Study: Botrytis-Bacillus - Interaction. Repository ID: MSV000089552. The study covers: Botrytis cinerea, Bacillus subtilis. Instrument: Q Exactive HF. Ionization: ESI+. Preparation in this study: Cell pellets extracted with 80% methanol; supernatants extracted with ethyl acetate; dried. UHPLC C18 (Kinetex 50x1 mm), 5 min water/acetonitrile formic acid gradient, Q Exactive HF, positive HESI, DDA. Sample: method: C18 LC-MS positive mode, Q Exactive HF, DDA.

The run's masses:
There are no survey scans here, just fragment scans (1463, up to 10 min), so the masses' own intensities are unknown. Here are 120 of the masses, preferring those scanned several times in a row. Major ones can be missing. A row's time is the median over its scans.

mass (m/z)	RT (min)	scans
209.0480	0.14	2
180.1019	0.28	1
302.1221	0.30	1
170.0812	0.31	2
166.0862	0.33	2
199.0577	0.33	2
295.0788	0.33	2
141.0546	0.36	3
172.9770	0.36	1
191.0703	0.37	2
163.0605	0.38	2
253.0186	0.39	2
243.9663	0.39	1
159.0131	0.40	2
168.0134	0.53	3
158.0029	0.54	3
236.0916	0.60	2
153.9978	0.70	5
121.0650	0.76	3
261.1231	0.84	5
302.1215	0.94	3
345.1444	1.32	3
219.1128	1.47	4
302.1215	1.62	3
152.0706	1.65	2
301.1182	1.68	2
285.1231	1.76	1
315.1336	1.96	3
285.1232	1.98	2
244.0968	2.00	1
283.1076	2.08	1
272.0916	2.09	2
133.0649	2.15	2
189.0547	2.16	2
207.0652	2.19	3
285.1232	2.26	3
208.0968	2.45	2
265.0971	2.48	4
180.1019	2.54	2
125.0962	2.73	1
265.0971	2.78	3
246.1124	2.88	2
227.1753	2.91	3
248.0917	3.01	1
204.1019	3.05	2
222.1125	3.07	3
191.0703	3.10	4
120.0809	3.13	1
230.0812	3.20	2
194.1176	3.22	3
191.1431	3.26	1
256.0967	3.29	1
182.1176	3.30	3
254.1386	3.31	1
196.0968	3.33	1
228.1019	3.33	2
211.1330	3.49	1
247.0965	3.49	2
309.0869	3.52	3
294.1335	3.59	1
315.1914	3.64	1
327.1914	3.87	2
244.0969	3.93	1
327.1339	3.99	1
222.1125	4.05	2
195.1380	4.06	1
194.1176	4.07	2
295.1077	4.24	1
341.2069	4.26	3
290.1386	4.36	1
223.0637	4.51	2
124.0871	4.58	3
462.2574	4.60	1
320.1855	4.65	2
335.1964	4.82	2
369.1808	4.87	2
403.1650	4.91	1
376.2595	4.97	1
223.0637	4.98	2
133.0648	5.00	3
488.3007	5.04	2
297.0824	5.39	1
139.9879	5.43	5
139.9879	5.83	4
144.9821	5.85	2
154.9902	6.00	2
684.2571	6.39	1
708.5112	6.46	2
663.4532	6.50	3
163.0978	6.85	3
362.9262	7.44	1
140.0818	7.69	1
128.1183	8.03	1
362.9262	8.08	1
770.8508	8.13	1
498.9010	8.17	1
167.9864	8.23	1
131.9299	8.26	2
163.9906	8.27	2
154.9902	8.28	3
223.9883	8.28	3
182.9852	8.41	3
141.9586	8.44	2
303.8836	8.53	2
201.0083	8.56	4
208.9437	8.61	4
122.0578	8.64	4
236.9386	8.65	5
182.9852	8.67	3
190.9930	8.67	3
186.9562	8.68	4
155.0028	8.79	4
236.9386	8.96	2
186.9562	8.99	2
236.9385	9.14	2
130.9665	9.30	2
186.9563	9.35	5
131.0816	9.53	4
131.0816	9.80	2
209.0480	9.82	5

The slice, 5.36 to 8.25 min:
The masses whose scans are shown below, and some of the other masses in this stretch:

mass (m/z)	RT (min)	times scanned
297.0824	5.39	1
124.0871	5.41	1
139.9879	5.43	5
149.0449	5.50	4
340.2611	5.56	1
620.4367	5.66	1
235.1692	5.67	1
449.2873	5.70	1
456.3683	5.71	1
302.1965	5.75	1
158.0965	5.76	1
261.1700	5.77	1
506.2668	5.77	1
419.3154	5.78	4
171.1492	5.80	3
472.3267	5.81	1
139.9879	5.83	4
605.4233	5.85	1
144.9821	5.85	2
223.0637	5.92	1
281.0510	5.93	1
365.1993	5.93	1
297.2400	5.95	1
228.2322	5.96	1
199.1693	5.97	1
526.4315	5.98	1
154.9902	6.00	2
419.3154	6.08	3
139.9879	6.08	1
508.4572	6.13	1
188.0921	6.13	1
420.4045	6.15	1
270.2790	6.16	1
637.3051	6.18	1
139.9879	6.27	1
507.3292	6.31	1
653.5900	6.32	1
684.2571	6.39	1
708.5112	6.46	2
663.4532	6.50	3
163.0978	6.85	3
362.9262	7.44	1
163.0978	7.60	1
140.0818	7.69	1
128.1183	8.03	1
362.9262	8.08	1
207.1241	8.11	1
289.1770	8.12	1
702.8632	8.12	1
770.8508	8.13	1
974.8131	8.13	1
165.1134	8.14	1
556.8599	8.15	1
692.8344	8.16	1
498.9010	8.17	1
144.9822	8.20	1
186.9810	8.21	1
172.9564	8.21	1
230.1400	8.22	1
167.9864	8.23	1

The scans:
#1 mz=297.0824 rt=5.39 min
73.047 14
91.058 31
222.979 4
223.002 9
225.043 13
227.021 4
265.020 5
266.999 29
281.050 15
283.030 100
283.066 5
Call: Reads as iron adduct ion (FeC10H25O4S+). Confidence 0.68.

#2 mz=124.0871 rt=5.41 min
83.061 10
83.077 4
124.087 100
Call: Ion formula C6H10N3+; adduct and structure open. This scan alone may not settle the call. Confidence 0.98.
Peak formulas, by exact mass: 83.061 C4H7N2+ | 124.087 C6H10N3+ precursor

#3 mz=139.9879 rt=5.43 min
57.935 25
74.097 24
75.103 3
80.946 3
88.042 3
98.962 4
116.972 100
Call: Likely inorganic or metal-containing ion. This scan alone may not settle the call. Confidence 0.78.

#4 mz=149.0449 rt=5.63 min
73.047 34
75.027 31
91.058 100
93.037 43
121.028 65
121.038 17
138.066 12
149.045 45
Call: No confident formula. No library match.

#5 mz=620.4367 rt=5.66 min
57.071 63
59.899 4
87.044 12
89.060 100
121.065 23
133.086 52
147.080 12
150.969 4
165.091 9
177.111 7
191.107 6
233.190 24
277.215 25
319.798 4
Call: C32H62NO10+; most likely C32H58O10 as [M+NH4]+. No structure assigned. Confidence 0.97.
Peak formulas, by exact mass: 57.071 C4H9+ | 87.044 C4H7O2+ | 89.060 C4H9O2+ | 121.065 C8H9O+ | 133.086 C6H13O3+ | 147.080 C10H11O+ | 165.091 C10H13O2+ | 191.107 C12H15O2+ | 233.190 C16H25O+
Ranked candidates for C32H58O10 [M+NH4]+: Igepal CA, CC(C)(C)CC(C)(C)c1ccc(OCCOCCOCCOCCOCCOCCOCCOCCOCCO)cc1: 0.48 | CCCCCCCCc1ccc(OCCOCCOCCOCCOCCOCCOCCOCCOCCO)cc1: 0.10 | not listed: 0.42

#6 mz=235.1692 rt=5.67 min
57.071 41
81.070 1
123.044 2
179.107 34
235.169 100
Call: [M+H]+ of C15H22O2, probably 3,5-Ditert-butyl-4-hydroxybenzaldehyde, CC(C)(C)c1cc(C=O)cc(C(C)(C)C)c1O. Confidence 0.88.
Peak formulas, by exact mass: 57.071 C4H9+ | 123.044 C7H7O2+ | 179.107 C11H15O2+ | 235.169 C15H23O2+ precursor
Ranked candidates for C15H22O2 [M+H]+: 3,5-Ditert-butyl-4-hydroxybenzaldehyde, CC(C)(C)c1cc(C=O)cc(C(C)(C)C)c1O: 0.88 | 3,5-Di-tert-butylsalicylaldehyde, CC(C)(C)c1cc(C=O)c(O)c(C(C)(C)C)c1: 0.06 | not listed: 0.06

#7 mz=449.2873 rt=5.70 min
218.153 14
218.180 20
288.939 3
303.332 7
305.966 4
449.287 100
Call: Ion formula C24H42NaO6+; adduct and structure open. This ion alone may not settle the call.

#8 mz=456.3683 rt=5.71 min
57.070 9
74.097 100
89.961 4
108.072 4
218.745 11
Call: Ion formula probably C26H50NO5+. Confidence 0.89.
Peak formulas, by exact mass: 57.070 C4H9+ | 74.097 C4H12N+

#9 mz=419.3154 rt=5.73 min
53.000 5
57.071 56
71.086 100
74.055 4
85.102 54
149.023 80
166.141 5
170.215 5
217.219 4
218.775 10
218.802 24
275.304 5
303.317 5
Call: C26H43O4+; most likely C26H42O4 as [M+H]+. No structure assigned. Confidence 0.95.
Peak formulas, by exact mass: 57.071 C4H9+ | 71.086 C5H11+ | 85.102 C6H13+ | 149.023 C8H5O3+

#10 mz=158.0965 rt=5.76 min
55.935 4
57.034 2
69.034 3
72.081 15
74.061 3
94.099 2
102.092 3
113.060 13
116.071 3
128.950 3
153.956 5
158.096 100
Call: Ion formula probably C11H12N+. May be an in-source fragment.

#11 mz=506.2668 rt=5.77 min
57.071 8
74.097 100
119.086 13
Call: Tentative formulas, best first: C27H41NO6P+ 0.57. Top candidate: [M+H]+ of C27H40NO6P. Assuming C27H41NO6P+: fragments: 119.086 C9H11+, 74.097 C4H12N+, 57.071 C4H9+. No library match.

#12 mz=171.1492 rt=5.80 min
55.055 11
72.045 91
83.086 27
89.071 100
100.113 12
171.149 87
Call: C9H19N2O+; most likely C9H18N2O as [M+H]+. No structure assigned. Confidence 0.90.
Peak formulas, by exact mass: 55.055 C4H7+ | 72.045 C3H6NO+ | 83.086 C6H11+ | 89.071 C3H9N2O+ | 100.113 C6H14N+ | 171.149 C9H19N2O+ precursor
Ranked candidates for C9H18N2O [M+H]+: 3-Cyclohexyl-1,1-dimethylurea, CN(C)C(=O)NC1CCCCC1: 0.28 | not listed: 0.72

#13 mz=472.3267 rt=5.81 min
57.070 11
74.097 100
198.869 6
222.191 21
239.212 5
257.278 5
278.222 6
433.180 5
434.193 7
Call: Ion formula probably C25H46NO7+. Confidence 0.72.
Peak formulas, by exact mass: 57.070 C4H9+ | 74.097 C4H12N+

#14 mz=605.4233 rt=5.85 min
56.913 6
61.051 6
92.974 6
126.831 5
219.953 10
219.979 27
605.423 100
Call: Ion formula C30H62NaO10+; adduct and structure open. This ion alone may not settle the call.

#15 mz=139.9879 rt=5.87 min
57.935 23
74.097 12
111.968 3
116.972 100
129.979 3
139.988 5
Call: Likely inorganic or metal-containing ion. Confidence 0.80.

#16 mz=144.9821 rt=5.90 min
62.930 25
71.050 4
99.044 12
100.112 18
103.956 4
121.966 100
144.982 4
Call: Likely inorganic or metal-containing ion. Confidence 0.80.

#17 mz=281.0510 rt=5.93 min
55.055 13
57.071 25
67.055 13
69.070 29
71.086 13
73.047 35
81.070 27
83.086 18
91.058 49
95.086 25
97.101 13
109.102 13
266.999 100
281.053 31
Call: Likely siloxane background ion. Confidence 0.95.

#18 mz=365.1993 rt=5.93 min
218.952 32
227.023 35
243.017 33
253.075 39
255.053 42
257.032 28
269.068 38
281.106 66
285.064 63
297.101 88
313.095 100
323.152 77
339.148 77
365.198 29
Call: Reads as iron adduct ion (FeC16H37O5+). Confidence 0.78.

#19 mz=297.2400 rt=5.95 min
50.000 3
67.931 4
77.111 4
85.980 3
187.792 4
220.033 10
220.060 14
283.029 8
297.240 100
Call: Likely siloxane background ion. This scan alone may not settle the call. Confidence 0.93.

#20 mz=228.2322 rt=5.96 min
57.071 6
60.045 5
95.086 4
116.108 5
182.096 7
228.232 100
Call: Ion formula C14H30NO+; adduct and structure open. Confidence 1.00.
Peak formulas, by exact mass: 57.071 C4H9+ | 60.045 C2H6NO+ | 95.086 C7H11+ | 116.108 C6H14NO+ | 228.232 C14H30NO+ precursor

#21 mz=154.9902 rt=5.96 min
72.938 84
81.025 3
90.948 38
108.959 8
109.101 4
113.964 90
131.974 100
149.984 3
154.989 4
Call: Likely inorganic or metal-containing ion. Confidence 0.80.

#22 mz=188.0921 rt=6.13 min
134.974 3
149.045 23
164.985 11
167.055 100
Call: Likely siloxane background ion. Confidence 0.95.

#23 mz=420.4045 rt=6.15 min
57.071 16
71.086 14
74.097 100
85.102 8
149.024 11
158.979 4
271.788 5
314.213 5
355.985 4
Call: Fragments with one fitting formula: 85.102 C6H13+, 74.097 C4H12N+, 71.086 C5H11+. No confident formula. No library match.

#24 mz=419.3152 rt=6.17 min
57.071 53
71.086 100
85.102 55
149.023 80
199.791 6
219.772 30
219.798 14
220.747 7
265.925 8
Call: C26H43O4+; most likely C26H42O4 as [M+H]+. No structure assigned. Confidence 0.96. Likely class: Benzene and substituted derivatives.
Peak formulas, by exact mass: 57.071 C4H9+ | 71.086 C5H11+ | 85.102 C6H13+ | 149.023 C8H5O3+

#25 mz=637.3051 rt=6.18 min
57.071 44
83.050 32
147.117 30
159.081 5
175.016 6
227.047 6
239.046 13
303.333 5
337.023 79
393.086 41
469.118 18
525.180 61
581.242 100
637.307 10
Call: [M+H]+ of C33H50O8P2; best candidate, uncertain: CC(C)(C)c1ccc(OP2(=O)OCC3(CO2)COP(=O)(Oc2ccc(C(C)(C)C)cc2C(C)(C)C)OC3)c(C(C)(C)C)c1. Confidence 0.65.
Peak formulas, by exact mass: 57.071 C4H9+ | 83.050 C5H7O+ | 147.117 C11H15+ | 159.081 C11H11O+ | 175.016 C6H8O4P+ | 227.047 C10H12O4P+ | 337.023 C11H15O8P2+ | 393.086 C15H23O8P2+ | 469.118 C21H27O8P2+ | 525.180 C25H35O8P2+ | 581.242 C29H43O8P2+ | 637.307 C33H51O8P2+ precursor
Ranked candidates for C33H50O8P2 [M+H]+: CC(C)(C)c1ccc(OP2(=O)OCC3(CO2)COP(=O)(Oc2ccc(C(C)(C)C)cc2C(C)(C)C)OC3)c(C(C)(C)C)c1: 0.65 | not listed: 0.35

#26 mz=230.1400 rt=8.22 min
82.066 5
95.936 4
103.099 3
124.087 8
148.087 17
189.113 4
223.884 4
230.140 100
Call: C12H16N5+; most likely C12H15N5 as [M+H]+. No structure assigned. Confidence 0.94. Likely class: Diazines.
Peak formulas, by exact mass: 82.066 C5H8N+ | 124.087 C6H10N3+ | 148.087 C8H10N3+ | 189.113 C10H13N4+ | 230.140 C12H16N5+ precursor
Ranked candidates for C12H15N5 [M+H]+: Cc1cc(C)nc(Nc2nc(C)cc(C)n2)n1: 0.48 | Cc1cc(Nc2cc(C)nc(C)n2)nc(C)n1: 0.06 | Cc1cc(Nc2nc(C)cc(C)n2)nc(C)n1 (in silico): 0.05 | not listed: 0.41

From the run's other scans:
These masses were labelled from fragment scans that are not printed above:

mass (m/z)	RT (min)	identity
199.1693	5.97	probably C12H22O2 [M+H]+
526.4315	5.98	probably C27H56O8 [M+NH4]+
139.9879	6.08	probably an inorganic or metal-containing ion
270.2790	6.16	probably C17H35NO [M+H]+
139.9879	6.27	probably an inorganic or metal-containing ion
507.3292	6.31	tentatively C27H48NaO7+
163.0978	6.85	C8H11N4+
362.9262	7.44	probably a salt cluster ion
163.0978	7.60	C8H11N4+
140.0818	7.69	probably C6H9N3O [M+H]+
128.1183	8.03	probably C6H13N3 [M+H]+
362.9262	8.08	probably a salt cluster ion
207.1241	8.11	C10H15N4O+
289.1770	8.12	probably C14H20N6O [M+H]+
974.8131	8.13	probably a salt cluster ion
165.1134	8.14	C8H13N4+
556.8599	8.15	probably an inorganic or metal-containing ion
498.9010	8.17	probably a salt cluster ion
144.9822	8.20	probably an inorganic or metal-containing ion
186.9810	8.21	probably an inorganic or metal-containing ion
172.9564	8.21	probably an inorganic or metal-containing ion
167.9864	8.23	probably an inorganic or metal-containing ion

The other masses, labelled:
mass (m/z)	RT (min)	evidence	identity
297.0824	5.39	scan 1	probably an iron adduct ion
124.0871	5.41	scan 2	probably C6H10N3+
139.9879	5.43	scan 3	probably an inorganic or metal-containing ion
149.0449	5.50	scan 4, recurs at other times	unknown (perhaps background, or a peak's tail)
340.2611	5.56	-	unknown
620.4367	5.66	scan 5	probably C32H58O10 [M+NH4]+
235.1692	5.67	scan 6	likely 3,5-Ditert-butyl-4-hydroxybenzaldehyde, C15H22O2 [M+H]+, usually a lab contaminant
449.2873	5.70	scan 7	probably C24H42NaO6+
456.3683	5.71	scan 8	tentatively C26H50NO5+
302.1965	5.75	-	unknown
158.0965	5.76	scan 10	tentatively C11H12N+
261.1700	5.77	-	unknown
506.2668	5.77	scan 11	unknown
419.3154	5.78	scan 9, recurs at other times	probably C26H42O4 [M+H]+ (perhaps background, or a peak's tail)
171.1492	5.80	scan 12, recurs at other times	probably C9H18N2O [M+H]+ (perhaps background, or a peak's tail)
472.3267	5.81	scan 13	tentatively C25H46NO7+
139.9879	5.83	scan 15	probably an inorganic or metal-containing ion
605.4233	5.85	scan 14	probably C30H62NaO10+
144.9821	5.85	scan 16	probably an inorganic or metal-containing ion
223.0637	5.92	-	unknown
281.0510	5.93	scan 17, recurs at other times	probably a siloxane background ion (perhaps background, or a peak's tail)
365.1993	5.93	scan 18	probably an iron adduct ion
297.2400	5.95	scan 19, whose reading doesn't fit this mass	unknown
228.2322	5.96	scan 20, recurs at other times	C14H30NO+ (perhaps background, or a peak's tail)
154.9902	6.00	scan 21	probably an inorganic or metal-containing ion
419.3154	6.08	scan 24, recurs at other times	probably C26H42O4 [M+H]+ (perhaps background, or a peak's tail)
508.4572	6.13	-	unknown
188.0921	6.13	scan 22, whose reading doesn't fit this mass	unknown
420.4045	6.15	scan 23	unknown
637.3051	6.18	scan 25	tentatively CC(C)(C)c1ccc(OP2(=O)OCC3(CO2)COP(=O)(Oc2ccc(C(C)(C)C)cc2C(C)(C)C)OC3)c(C(C)(C)C)c1, C33H50O8P2 [M+H]+, usually a lab contaminant
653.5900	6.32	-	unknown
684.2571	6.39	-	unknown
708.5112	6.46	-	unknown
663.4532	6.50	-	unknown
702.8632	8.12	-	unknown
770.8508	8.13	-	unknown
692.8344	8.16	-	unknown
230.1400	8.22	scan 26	probably C12H15N5 [M+H]+